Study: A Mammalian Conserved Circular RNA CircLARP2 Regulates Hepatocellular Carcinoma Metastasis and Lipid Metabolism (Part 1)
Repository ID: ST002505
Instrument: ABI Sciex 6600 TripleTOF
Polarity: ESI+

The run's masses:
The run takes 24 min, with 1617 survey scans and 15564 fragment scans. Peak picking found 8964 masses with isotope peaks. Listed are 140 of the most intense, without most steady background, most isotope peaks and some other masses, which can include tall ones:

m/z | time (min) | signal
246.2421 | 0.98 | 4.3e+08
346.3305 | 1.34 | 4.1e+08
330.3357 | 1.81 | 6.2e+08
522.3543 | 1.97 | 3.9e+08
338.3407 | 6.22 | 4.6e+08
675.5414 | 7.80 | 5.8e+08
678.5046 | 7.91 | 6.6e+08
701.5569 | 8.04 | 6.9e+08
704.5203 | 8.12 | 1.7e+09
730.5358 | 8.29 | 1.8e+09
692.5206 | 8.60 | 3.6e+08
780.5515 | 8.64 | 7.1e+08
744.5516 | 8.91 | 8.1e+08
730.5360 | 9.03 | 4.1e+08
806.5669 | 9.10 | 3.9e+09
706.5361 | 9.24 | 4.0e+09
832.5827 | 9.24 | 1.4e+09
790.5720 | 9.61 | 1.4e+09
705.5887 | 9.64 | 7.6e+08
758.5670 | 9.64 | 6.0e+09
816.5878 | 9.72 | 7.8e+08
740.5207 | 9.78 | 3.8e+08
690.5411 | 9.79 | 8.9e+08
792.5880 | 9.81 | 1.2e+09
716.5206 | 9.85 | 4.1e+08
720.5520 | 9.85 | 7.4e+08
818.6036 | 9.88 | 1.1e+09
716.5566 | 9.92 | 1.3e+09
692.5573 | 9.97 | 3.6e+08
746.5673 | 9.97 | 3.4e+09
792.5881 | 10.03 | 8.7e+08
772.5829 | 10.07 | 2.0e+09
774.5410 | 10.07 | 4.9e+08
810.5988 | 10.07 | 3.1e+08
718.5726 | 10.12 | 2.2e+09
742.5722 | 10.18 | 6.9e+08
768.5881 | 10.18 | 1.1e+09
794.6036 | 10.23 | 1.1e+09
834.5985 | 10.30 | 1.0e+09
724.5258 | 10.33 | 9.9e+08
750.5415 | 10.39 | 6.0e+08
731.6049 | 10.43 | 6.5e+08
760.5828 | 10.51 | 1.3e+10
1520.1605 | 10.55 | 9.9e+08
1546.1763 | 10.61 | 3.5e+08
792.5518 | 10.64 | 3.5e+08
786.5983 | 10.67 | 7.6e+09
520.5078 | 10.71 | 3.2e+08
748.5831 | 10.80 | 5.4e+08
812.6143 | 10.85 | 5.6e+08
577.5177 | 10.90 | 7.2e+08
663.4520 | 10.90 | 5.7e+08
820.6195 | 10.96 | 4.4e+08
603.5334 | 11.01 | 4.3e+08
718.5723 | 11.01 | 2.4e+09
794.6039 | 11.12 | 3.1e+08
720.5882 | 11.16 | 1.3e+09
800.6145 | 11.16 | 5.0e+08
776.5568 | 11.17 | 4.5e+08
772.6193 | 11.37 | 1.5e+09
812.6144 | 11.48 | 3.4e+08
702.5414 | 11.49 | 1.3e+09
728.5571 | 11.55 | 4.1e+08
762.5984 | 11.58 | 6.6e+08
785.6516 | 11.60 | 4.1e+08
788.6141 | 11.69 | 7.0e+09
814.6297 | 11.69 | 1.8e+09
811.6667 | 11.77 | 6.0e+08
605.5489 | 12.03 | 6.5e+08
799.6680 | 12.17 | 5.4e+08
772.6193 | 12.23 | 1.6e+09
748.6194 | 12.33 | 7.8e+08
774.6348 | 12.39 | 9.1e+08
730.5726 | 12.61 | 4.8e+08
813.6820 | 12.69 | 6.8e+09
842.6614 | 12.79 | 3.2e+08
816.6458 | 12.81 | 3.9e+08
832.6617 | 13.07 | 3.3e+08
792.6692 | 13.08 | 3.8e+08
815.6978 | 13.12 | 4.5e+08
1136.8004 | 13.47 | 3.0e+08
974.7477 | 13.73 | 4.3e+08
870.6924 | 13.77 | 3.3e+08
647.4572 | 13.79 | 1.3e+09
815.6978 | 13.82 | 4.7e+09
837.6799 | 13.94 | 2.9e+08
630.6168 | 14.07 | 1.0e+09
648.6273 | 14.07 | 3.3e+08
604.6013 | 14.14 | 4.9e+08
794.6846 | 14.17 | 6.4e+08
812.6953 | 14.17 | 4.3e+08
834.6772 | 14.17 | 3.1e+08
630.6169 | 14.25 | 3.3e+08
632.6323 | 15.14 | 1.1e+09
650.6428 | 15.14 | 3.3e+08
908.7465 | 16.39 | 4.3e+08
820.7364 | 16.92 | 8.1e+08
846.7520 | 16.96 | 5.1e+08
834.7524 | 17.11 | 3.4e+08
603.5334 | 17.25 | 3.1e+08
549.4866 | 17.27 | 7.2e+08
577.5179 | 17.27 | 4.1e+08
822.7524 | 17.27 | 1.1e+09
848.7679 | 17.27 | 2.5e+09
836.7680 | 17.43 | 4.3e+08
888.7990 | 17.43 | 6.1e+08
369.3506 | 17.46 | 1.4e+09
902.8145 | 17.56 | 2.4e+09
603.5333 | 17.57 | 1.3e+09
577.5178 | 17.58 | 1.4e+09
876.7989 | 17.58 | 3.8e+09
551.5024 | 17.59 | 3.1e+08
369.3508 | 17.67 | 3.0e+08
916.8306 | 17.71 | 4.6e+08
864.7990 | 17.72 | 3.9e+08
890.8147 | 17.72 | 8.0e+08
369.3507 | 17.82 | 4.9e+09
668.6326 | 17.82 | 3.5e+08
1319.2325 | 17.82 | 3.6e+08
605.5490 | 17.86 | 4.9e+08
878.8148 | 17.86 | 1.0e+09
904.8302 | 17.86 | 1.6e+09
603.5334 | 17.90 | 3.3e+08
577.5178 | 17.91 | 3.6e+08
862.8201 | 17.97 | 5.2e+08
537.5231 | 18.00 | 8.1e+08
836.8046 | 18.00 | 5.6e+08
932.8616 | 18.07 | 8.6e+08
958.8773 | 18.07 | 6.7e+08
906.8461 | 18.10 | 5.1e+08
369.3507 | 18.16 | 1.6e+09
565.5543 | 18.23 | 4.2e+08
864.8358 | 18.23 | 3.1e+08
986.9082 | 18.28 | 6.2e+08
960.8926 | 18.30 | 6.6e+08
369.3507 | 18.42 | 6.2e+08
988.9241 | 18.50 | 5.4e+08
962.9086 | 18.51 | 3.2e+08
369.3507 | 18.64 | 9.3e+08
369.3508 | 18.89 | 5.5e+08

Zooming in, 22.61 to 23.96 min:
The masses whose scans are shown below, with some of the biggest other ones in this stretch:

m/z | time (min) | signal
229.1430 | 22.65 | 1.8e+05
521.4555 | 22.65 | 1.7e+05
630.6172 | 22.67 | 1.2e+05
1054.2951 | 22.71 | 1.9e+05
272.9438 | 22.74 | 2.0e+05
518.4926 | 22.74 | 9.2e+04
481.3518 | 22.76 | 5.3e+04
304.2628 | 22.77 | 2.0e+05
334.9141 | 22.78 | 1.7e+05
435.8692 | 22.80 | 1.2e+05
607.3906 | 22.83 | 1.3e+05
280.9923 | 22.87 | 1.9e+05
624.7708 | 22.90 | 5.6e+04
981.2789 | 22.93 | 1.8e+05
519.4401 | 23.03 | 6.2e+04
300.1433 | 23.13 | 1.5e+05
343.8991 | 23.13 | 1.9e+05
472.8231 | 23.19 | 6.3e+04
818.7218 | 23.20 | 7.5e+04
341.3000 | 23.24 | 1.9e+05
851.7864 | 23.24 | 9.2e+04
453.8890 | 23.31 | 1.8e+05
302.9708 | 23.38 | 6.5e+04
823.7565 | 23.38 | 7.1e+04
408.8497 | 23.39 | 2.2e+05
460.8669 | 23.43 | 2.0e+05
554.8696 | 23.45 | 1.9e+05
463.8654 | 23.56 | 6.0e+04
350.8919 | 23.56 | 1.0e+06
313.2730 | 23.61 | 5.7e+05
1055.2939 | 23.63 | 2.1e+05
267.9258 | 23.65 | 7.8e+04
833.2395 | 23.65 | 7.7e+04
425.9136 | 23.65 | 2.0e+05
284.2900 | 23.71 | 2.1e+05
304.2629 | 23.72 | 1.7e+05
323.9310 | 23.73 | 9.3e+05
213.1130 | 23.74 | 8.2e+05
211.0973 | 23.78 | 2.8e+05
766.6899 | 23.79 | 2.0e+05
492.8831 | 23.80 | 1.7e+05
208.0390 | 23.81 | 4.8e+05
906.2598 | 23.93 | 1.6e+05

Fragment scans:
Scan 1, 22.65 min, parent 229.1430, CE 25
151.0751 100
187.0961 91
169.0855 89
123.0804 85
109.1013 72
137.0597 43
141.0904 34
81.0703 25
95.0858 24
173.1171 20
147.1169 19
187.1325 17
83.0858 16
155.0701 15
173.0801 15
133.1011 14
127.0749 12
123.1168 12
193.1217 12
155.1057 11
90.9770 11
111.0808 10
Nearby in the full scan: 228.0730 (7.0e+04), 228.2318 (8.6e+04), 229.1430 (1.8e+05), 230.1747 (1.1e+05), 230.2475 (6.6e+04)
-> C12H21O4+; most likely C12H20O4 as [M+H]+. No structure assigned.
Peaks:
- 81.0703 = C6H9+
- 83.0858 = C6H11+
- 95.0858 = C7H11+
- 109.1013 = C8H13+
- 111.0808 = C7H11O+
- 123.0804 = C8H11O+
- 123.1168 = C9H15+
- 127.0749 = C7H11O2+
- 133.1011 = C10H13+
- 141.0904 = C8H13O2+ loss of C4H8O2
- 147.1169 = C11H15+
- 151.0751 = C9H11O2+
- 155.0701 = C8H11O3+ loss of C4H10O
- 169.0855 = C9H13O3+ loss of C3H8O
- 173.0801 = C8H13O4+ loss of C4H8
- 173.1171 = C9H17O3+ loss of C3H4O
- 187.0961 = C9H15O4+ loss of C3H6
- 187.1325 = C10H19O3+ loss of C2H2O
- 193.1217 = C12H17O2+ loss of 2 H2O

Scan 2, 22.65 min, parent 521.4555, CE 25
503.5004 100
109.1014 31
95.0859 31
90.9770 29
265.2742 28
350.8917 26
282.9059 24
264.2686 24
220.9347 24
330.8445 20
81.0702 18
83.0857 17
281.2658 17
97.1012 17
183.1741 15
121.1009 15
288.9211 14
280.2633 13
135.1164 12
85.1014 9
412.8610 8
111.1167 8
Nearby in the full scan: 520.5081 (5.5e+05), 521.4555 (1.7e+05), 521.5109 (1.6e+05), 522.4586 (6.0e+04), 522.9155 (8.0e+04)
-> Fragments with one fitting formula: 121.1009 C9H13+, 111.1167 C8H15+, 109.1014 C8H13+, 97.1012 C7H13+, 95.0859 C7H11+, 85.1014 C6H13+, 83.0857 C6H11+, 81.0702 C6H9+. The spectrum may be mixed.

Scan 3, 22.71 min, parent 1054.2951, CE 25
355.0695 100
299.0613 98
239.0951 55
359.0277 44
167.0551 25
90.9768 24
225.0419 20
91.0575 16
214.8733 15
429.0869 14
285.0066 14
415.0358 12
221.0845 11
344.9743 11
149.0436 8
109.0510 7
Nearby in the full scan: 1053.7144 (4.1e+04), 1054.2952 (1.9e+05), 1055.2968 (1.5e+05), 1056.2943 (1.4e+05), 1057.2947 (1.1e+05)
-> Likely siloxane background ion.

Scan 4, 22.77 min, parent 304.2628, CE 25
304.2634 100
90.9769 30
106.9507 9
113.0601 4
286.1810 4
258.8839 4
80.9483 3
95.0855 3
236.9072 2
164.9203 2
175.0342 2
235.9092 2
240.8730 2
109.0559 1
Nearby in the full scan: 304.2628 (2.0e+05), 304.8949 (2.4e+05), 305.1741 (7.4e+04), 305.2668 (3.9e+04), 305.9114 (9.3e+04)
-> Ion formula probably C20H34NO+. This ion alone may not settle the call.

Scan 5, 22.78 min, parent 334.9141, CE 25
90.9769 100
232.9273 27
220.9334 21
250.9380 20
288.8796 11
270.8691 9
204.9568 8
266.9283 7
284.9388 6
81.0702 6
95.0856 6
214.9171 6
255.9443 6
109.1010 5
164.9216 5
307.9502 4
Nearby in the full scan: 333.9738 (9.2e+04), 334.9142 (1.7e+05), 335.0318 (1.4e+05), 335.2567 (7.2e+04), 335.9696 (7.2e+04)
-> Likely inorganic or metal-containing ion. The spectrum may be mixed.

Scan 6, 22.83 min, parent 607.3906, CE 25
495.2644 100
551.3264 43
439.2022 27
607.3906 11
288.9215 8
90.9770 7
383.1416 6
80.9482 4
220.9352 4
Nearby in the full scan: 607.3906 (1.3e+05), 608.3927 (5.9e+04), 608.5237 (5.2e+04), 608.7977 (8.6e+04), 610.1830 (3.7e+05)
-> C38H56O4P+; most likely C38H55O4P as [M+H]+. No structure assigned.

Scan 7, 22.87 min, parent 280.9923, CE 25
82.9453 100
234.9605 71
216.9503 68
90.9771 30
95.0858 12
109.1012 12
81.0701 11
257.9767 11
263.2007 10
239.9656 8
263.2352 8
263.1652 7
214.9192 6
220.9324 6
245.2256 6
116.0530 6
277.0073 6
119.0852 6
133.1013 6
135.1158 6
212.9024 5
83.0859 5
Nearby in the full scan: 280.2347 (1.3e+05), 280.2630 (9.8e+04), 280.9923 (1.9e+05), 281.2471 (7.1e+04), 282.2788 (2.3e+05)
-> Unknown.

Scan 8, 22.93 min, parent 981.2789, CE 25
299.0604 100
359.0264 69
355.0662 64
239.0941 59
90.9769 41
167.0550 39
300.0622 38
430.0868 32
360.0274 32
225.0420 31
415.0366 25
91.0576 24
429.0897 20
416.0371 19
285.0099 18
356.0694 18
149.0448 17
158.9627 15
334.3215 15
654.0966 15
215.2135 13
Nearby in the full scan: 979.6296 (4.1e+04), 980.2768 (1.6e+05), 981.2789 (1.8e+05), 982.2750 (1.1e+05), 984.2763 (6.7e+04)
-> Likely siloxane background ion.

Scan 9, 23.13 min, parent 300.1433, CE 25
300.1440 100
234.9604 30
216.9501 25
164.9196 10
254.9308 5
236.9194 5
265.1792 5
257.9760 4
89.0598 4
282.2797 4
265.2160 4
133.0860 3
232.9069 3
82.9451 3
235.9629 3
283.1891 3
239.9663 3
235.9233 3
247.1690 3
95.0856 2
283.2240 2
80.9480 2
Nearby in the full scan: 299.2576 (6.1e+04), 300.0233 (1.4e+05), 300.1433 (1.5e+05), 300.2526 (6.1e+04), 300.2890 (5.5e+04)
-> Ion formula probably C14H22NO6+. The call may need more than this one scan. The spectrum may be mixed.

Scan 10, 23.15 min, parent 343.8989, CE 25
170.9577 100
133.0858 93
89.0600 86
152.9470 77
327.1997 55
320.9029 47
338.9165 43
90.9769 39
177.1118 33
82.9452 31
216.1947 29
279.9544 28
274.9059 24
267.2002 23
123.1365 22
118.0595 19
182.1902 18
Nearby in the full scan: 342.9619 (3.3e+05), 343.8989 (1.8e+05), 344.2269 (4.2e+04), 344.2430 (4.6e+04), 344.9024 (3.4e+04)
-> Fragments with one fitting formula: 133.0858 C6H13O3+, 89.0600 C4H9O2+. Often a marker: 133.0858 (polyethylene glycol unit), 89.0600 (polyethylene glycol unit); isomers are possible.

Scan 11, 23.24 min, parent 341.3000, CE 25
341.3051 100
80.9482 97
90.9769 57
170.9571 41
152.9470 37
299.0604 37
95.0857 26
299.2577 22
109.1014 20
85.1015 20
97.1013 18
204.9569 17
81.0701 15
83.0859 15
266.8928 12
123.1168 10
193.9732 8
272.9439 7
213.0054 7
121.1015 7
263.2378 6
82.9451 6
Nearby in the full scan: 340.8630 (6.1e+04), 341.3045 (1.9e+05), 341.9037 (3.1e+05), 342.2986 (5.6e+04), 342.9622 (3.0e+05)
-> Fragments with one fitting formula: 123.1168 C9H15+, 121.1015 C9H13+, 109.1014 C8H13+, 97.1013 C7H13+, 95.0857 C7H11+, 85.1015 C6H13+, 83.0859 C6H11+, 81.0701 C6H9+.

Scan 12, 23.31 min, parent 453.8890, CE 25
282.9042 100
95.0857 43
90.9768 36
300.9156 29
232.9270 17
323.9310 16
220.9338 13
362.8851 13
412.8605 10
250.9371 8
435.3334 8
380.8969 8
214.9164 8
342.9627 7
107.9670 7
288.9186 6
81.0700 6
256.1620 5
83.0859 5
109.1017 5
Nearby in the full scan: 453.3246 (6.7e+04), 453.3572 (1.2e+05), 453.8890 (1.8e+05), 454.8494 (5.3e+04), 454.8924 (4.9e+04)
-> Likely inorganic or metal-containing ion.

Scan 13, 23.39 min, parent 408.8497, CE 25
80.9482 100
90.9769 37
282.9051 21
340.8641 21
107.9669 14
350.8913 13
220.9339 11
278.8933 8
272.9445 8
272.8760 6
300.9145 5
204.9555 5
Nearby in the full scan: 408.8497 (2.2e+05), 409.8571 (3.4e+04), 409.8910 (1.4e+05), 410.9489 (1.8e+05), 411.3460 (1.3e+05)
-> Likely inorganic or metal-containing ion.

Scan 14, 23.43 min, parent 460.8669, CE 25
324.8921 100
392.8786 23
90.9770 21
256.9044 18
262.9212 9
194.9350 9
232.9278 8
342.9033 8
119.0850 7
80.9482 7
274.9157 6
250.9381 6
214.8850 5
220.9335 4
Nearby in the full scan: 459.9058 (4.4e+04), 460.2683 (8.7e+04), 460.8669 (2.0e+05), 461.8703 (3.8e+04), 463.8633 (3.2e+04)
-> Likely inorganic or metal-containing ion.

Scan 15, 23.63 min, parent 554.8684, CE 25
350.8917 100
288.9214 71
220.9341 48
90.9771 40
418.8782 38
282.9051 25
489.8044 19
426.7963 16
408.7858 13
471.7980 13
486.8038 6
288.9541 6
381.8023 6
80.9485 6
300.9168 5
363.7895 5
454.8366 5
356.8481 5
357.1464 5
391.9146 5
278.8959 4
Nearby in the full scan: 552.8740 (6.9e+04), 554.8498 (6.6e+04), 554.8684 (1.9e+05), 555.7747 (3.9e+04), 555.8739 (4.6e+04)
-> Likely inorganic or metal-containing ion.

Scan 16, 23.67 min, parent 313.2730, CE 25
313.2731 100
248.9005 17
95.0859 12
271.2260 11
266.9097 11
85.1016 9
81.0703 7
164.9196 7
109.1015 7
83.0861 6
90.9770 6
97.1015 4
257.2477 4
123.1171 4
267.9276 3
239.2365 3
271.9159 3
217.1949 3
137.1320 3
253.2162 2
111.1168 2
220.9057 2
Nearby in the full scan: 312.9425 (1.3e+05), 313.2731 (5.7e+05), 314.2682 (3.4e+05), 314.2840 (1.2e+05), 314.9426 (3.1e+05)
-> Composition C19H37O3+; not identified further.
Peaks:
- 81.0703 = C6H9+
- 83.0861 = C6H11+
- 85.1016 = C6H13+
- 95.0859 = C7H11+
- 97.1015 = C7H13+
- 109.1015 = C8H13+
- 111.1168 = C8H15+
- 123.1171 = C9H15+
- 137.1320 = C10H17+
- 217.1949 = C16H25+
- 239.2365 = C16H31O+ loss of C3H6O2
- 253.2162 = C16H29O2+ loss of C3H8O
- 257.2477 = C16H33O2+ loss of C3H4O
- 313.2731 = precursor

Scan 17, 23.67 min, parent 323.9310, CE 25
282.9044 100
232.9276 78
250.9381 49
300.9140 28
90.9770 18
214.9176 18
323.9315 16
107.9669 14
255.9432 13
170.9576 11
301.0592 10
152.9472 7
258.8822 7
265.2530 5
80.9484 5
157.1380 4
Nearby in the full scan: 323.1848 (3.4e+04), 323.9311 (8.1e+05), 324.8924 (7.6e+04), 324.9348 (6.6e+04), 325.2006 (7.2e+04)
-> Likely inorganic or metal-containing ion.

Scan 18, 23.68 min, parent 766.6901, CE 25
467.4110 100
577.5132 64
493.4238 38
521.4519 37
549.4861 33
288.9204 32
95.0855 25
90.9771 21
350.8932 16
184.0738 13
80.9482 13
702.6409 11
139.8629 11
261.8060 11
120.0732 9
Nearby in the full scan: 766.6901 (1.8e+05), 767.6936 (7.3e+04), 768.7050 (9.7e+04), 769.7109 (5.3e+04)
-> Composition C47H92NO6+; not identified further. This scan alone may not settle the call.

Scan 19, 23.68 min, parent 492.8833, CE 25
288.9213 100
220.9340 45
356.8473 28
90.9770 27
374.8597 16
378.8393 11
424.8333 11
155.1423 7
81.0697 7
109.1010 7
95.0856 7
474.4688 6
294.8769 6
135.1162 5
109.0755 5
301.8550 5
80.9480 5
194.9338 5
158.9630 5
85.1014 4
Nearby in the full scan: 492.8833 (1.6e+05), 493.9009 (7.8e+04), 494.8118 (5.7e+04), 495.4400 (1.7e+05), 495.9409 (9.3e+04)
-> Likely inorganic or metal-containing ion.

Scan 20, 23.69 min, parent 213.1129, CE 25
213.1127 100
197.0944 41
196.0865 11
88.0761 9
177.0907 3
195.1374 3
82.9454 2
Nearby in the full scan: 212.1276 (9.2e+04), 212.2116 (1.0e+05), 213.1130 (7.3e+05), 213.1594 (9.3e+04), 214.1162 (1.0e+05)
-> C12H13N4+; most likely C12H12N4 as [M+H]+. No structure assigned.
Possible structures for C12H12N4 [M+H]+ (probability):
- carbazole-3,6,9-triamine, Nc1ccc2c(c1)c1cc(N)ccc1n2N (12%)
- carbazole-2,7,9-triamine, Nc1ccc2c3ccc(N)cc3n(N)c2c1 (10%)
- 5,10-dihydrophenazine-2,8-diamine, Nc1ccc2c(c1)Nc1cc(N)ccc1N2 (5%)
- biphenylene-2,3,6,7-tetramine, Nc1cc2c(cc1N)-c1cc(N)c(N)cc1-2 (5%)
- none of these (68%)
Peaks:
- 196.0865 = C12H10N3+ loss of NH3
- 197.0944 = C12H11N3+•
- 213.1127 = precursor

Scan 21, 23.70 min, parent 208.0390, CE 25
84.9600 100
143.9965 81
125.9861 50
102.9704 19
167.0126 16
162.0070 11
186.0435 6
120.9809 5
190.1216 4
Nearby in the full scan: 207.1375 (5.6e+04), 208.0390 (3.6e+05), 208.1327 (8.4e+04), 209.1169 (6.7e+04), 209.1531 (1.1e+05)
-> Likely calcium adduct ion: CaC7H10N3O2+.

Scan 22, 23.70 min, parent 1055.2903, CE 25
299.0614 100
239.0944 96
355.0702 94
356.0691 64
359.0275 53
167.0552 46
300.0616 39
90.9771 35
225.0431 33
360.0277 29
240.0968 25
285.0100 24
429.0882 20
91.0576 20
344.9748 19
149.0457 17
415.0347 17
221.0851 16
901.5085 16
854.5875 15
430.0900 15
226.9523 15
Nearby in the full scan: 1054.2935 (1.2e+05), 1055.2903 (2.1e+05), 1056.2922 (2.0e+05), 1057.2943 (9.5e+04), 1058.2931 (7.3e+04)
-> Likely siloxane background ion.

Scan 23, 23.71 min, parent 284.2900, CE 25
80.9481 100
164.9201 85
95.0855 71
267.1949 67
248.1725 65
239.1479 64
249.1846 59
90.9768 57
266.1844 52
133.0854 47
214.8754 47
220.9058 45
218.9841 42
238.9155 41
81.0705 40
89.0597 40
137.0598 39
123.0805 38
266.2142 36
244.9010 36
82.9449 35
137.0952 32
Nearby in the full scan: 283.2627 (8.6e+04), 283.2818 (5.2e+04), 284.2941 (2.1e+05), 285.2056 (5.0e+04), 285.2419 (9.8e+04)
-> No annotation.

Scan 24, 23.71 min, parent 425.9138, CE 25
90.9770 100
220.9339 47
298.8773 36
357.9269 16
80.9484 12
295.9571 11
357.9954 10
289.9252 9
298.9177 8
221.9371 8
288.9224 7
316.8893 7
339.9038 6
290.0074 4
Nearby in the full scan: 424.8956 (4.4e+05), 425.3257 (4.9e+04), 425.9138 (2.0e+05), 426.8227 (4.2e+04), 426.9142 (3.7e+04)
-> Likely inorganic or metal-containing ion.

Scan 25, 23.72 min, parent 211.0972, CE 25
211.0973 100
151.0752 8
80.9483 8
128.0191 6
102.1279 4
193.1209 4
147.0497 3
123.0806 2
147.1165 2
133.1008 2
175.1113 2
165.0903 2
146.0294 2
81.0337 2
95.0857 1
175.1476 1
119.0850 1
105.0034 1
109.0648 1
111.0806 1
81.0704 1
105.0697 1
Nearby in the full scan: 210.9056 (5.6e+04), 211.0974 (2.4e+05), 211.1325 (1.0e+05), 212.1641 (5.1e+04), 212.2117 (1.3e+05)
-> Ion formula probably C11H15O4+.

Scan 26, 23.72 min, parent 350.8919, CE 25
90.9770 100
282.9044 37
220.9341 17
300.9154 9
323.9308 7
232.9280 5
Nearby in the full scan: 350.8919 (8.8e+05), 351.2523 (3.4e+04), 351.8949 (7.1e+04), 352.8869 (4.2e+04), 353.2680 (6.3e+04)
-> Likely inorganic or metal-containing ion.

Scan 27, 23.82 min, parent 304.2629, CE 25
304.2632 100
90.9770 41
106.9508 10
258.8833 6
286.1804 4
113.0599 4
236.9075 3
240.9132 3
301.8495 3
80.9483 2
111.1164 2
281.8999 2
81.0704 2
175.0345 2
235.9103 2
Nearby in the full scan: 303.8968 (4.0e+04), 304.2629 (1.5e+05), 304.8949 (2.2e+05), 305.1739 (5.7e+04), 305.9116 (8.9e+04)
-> Ion formula probably C20H34NO+. This ion alone may not settle the call.

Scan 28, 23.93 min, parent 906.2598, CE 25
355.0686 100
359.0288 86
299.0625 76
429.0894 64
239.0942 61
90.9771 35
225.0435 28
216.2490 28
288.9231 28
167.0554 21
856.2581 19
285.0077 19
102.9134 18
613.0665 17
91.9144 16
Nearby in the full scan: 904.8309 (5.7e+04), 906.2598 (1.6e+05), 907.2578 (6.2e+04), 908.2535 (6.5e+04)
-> Likely siloxane background ion.

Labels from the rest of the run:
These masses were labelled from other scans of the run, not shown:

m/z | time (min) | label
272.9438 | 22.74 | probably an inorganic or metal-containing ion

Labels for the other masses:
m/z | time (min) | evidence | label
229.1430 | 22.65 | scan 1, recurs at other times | probably C12H20O4 [M+H]+ (perhaps background, or a peak's tail)
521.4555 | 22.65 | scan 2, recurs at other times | no label (perhaps background, or a peak's tail)
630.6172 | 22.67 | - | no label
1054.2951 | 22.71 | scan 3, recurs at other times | probably a siloxane background ion (perhaps background, or a peak's tail)
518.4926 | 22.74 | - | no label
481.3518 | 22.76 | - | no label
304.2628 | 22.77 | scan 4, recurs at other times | tentatively C20H34NO+ (perhaps background, or a peak's tail)
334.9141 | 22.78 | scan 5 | probably an inorganic or metal-containing ion
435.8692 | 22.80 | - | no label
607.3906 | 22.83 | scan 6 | probably C38H55O4P [M+H]+
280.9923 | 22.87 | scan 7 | no label
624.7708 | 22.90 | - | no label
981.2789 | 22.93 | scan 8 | probably a siloxane background ion
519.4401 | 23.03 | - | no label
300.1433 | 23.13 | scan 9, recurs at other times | tentatively C14H22NO6+ (the spectrum may be mixed) (perhaps background, or a peak's tail)
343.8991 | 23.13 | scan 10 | no label
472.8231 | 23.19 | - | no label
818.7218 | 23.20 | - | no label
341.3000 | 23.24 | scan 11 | no label
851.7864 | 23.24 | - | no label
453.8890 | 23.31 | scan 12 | probably an inorganic or metal-containing ion
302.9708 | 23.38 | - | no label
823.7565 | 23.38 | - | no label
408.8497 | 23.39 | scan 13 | probably an inorganic or metal-containing ion
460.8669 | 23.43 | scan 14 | probably an inorganic or metal-containing ion
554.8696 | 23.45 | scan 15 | probably an inorganic or metal-containing ion
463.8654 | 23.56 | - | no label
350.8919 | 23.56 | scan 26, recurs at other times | probably an inorganic or metal-containing ion (perhaps background, or a peak's tail)
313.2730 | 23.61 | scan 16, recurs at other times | C19H37O3+ (perhaps background, or a peak's tail)
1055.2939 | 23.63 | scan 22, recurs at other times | probably a siloxane background ion (perhaps background, or a peak's tail)
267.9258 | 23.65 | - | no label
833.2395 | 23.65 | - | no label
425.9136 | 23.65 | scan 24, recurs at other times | probably an inorganic or metal-containing ion (perhaps background, or a peak's tail)
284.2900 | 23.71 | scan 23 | no label
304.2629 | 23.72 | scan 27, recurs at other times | tentatively C20H34NO+ (perhaps background, or a peak's tail)
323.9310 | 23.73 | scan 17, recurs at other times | probably an inorganic or metal-containing ion (perhaps background, or a peak's tail)
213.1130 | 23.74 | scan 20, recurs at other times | probably C12H12N4 [M+H]+ (perhaps background, or a peak's tail)
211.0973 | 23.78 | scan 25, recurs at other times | tentatively C11H15O4+ (perhaps background, or a peak's tail)
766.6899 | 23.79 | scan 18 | probably C47H92NO6+
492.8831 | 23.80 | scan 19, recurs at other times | probably an inorganic or metal-containing ion (perhaps background, or a peak's tail)
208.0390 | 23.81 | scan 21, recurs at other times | probably a calcium adduct ion (perhaps background, or a peak's tail)
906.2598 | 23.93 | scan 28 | probably a siloxane background ion